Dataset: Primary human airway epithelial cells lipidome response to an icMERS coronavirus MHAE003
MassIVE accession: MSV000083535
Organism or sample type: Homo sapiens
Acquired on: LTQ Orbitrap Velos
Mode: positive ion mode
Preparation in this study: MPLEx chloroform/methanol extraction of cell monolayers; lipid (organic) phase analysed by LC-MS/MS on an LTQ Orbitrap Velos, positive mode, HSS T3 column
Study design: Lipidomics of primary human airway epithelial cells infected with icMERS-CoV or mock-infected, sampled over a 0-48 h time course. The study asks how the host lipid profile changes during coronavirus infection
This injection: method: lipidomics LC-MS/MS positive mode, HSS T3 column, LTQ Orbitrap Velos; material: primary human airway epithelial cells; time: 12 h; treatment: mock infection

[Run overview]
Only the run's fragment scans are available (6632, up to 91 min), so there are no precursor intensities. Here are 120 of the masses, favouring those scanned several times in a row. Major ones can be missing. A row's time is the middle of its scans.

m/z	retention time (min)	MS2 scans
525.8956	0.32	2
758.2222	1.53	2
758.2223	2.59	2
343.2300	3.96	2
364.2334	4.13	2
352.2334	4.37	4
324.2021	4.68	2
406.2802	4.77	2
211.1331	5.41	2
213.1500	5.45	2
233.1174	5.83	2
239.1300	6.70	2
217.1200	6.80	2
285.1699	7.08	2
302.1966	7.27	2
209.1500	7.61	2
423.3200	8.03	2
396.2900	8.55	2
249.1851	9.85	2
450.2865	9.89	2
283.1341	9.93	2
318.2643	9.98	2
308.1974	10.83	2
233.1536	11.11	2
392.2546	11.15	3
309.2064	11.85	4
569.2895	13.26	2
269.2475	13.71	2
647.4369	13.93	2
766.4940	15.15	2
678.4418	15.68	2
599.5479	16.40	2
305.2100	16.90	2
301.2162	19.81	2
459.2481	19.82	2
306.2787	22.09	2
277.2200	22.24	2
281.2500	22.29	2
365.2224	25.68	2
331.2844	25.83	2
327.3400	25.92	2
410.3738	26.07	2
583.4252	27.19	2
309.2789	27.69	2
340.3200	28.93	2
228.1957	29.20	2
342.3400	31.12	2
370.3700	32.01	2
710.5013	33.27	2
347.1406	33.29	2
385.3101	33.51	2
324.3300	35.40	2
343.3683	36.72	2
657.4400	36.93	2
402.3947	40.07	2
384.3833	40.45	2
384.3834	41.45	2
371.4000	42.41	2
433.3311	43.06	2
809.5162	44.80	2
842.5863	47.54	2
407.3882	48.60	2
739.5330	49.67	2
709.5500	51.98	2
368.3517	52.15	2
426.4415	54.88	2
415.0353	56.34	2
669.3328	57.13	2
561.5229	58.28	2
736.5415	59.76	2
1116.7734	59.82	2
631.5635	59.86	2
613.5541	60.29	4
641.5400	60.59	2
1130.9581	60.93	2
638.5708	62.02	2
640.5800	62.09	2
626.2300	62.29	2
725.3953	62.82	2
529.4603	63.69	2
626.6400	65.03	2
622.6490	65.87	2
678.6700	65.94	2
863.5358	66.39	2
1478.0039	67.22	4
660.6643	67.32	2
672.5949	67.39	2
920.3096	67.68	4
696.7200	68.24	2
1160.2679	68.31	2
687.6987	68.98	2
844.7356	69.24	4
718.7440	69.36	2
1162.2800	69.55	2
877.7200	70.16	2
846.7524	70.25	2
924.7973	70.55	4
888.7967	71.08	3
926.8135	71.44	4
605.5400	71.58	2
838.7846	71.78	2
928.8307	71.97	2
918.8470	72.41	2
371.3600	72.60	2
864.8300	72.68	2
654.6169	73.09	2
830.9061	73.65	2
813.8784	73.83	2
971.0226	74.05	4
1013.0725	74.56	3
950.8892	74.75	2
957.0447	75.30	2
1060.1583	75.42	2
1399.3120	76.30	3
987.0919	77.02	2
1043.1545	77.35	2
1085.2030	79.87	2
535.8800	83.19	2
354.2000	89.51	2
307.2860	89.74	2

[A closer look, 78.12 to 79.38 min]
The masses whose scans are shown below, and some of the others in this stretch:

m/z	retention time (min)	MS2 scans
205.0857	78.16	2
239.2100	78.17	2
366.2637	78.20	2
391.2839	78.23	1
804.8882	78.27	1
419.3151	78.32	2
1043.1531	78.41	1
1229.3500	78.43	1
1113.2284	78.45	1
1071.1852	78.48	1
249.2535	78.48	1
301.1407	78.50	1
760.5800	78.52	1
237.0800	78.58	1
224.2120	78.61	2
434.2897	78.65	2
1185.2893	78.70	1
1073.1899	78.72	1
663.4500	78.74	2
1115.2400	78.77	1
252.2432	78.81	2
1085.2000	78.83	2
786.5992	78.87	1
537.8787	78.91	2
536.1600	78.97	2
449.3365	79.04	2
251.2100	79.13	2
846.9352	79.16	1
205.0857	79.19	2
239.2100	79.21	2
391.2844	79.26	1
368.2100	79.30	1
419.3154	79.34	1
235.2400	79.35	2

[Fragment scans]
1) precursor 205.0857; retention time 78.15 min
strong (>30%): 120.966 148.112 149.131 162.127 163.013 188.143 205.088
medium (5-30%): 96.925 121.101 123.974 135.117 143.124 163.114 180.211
Ion formula probably C12H13O3+. A better scan would help confirm this.

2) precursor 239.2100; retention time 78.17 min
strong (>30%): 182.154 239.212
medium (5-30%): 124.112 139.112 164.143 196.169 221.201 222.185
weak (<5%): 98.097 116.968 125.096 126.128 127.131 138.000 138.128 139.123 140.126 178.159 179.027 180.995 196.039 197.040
Likely formula C14H26N2O ([M+H]+, ion C14H27N2O+).
Peaks:
- m/z 98.097 C6H12N+
- m/z 124.112 C8H14N+
- m/z 125.096 C8H13O+
- m/z 126.128 C8H16N+
- m/z 138.128 C9H16N+
- m/z 139.112 C9H15O+
- m/z 139.123 C8H15N2+
- m/z 164.143 C11H18N+ (loss of C3H9NO)
- m/z 178.159 C12H20N+ (loss of C2H7NO)
- m/z 182.154 C11H20NO+ (loss of C3H7N)
- m/z 196.169 C12H22NO+ (loss of C2H5N)
- m/z 221.201 C14H25N2+ (loss of H2O)
- m/z 222.185 C14H24NO+ (loss of NH3)
- m/z 239.212 C14H27N2O+ (precursor)

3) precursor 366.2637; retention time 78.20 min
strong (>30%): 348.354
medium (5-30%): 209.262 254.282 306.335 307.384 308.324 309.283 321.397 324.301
Ion formula probably C21H36NO4+. A better scan would help confirm this. Much of the strong signal is not assigned to this ion.

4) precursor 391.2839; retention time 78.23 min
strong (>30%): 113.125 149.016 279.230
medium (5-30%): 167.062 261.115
Ion formula probably C24H39O4+. A better scan would help confirm this. Much of the strong signal is not assigned to this ion.

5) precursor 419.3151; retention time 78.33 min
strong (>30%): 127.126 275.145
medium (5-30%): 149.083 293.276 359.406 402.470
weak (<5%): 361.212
Ion formula probably C26H43O4+. A better scan would help confirm this. Much of the strong signal is not assigned to this ion.

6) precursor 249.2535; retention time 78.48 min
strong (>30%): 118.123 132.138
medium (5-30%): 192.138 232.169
Small ions: 132.138 C7H18NO+, 118.123 C6H16NO+. No confident formula. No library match.

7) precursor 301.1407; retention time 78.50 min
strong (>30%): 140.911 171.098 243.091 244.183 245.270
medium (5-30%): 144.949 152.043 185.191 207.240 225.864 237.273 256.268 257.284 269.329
Ion formula probably C16H22NaO4+. Another ion of the same compound would help confirm this.

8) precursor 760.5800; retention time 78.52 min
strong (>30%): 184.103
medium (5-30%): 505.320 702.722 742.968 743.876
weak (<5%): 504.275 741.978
Ion formula probably C42H83NO8P+. A better scan would help confirm this.

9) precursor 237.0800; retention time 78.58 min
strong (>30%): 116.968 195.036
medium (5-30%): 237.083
Likely inorganic or metal-containing ion.

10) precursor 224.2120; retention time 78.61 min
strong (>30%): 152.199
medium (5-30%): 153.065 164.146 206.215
Ion formula C13H26N3+; adduct and structure open. A better scan would help confirm this. Much of the strong signal is not assigned to this ion.

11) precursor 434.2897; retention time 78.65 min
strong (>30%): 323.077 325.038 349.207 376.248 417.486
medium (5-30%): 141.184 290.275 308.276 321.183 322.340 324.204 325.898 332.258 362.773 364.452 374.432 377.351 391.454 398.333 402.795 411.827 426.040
Ion formula probably C25H40NO5+. Much of the strong signal is not assigned to this ion.

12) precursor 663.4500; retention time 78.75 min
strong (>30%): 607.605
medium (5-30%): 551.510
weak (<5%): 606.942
Ion formula C42H64O4P+; adduct and structure open. A better scan would help confirm this. Much of the strong signal is not assigned to this ion.

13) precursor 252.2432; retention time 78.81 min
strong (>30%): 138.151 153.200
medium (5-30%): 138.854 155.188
Ion formula C15H30N3+; adduct and structure open. A better scan would help confirm this. Much of the strong signal is not assigned to this ion.

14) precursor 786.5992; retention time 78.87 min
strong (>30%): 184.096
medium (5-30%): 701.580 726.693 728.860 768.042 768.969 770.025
Ion formula probably C44H85NO8P+.
Peaks:
- m/z 184.096 C9H14NO3+

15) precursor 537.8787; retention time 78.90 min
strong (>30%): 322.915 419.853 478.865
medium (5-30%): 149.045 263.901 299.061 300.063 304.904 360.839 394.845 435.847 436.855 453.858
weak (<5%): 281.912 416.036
Likely inorganic or metal-containing ion.

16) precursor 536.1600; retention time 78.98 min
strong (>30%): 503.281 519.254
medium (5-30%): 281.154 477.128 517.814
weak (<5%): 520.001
Likely siloxane background ion. A better scan would help confirm this.

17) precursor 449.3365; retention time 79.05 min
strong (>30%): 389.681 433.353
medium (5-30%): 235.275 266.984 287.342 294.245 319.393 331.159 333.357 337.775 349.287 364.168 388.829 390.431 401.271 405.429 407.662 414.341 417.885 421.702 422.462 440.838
Ion formula probably C26H45N2O4+. A better scan would help confirm this. Much of the strong signal is not assigned to this ion.

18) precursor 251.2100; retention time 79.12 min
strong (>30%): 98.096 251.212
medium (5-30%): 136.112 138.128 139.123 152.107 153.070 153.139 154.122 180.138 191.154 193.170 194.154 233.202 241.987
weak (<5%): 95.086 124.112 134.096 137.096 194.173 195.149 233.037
Ranked ion formulas (unconfirmed): C15H27N2O+, score 0.87. Top candidate: [M+H]+ of C15H26N2O. If C15H27N2O+: assigned product ions: 233.202 C15H25N2+, 195.149 C11H19N2O+, 194.154 C12H20NO+, 193.170 C12H21N2+, 191.154 C12H19N2+, 180.138 C11H18NO+, 154.122 C9H16NO+, 153.139 C9H17N2+, 152.107 C9H14NO+, 139.123 C8H15N2+, 138.128 C9H16N+, 137.096 C9H13O+, 136.112 C9H14N+, 134.096 C9H12N+, 124.112 C8H14N+, 98.096 C6H12N+, 95.086 C7H11+. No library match.

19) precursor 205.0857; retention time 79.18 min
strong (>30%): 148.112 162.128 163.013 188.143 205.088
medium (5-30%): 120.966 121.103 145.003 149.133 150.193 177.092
Ion formula probably C12H13O3+. May be an in-source fragment.

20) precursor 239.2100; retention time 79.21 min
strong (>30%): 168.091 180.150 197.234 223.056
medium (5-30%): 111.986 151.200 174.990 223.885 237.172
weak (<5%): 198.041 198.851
Ion formula C14H27N2O+; adduct and structure open. A better scan would help confirm this. Much of the strong signal is not assigned to this ion.

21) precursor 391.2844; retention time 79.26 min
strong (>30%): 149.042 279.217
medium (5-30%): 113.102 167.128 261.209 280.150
Likely siloxane background ion.

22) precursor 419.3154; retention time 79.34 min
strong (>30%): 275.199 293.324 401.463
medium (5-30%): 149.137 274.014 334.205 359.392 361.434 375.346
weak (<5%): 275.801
Ion formula probably C26H43O4+. A better scan would help confirm this.

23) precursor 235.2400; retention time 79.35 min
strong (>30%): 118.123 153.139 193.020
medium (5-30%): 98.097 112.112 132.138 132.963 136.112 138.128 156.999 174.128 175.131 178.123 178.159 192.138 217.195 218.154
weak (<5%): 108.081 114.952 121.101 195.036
Possibly a dimer of the ion at 118.123. Small ions: 132.138 C7H18NO+, 118.123 C6H16NO+. No confident formula. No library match.

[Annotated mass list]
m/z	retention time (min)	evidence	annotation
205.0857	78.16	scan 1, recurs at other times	tentatively C12H13O3+ (perhaps background, or a peak's tail)
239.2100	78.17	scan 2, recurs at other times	probably C14H26N2O [M+H]+ (perhaps background, or a peak's tail)
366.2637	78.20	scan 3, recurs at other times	tentatively C21H36NO4+ (the spectrum may be mixed) (perhaps background, or a peak's tail)
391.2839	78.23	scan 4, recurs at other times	tentatively C24H39O4+ (the spectrum may be mixed) (perhaps background, or a peak's tail)
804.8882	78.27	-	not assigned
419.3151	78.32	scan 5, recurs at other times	tentatively C26H43O4+ (the spectrum may be mixed) (perhaps background, or a peak's tail)
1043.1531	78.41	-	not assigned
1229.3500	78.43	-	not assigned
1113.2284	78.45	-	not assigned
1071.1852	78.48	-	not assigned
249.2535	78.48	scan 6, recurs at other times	not assigned (perhaps background, or a peak's tail)
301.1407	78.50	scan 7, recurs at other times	tentatively C16H22NaO4+ (perhaps background, or a peak's tail)
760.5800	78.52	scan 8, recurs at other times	tentatively C42H83NO8P+ (perhaps background, or a peak's tail)
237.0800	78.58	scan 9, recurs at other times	probably an inorganic or metal-containing ion (perhaps background, or a peak's tail)
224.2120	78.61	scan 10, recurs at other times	probably C13H26N3+ (the spectrum may be mixed) (perhaps background, or a peak's tail)
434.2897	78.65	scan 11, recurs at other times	tentatively C25H40NO5+ (the spectrum may be mixed) (perhaps background, or a peak's tail)
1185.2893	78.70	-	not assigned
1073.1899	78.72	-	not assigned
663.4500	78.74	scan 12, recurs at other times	probably C42H64O4P+ (the spectrum may be mixed) (perhaps background, or a peak's tail)
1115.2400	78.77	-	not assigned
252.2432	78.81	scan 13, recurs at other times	probably C15H30N3+ (the spectrum may be mixed) (perhaps background, or a peak's tail)
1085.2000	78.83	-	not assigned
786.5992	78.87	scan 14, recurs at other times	tentatively C44H85NO8P+ (perhaps background, or a peak's tail)
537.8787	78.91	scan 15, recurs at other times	probably an inorganic or metal-containing ion (perhaps background, or a peak's tail)
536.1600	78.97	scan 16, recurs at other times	probably a siloxane background ion (perhaps background, or a peak's tail)
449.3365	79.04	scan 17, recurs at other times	tentatively C26H45N2O4+ (the spectrum may be mixed) (perhaps background, or a peak's tail)
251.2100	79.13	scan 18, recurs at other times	not assigned (perhaps background, or a peak's tail)
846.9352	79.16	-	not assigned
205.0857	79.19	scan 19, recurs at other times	tentatively C12H13O3+ (perhaps background, or a peak's tail)
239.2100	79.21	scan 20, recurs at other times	probably C14H27N2O+ (the spectrum may be mixed) (perhaps background, or a peak's tail)
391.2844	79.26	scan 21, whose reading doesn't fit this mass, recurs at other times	not assigned (perhaps background, or a peak's tail)
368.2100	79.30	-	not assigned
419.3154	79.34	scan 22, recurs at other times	tentatively C26H43O4+ (perhaps background, or a peak's tail)
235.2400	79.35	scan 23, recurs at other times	not assigned (perhaps background, or a peak's tail)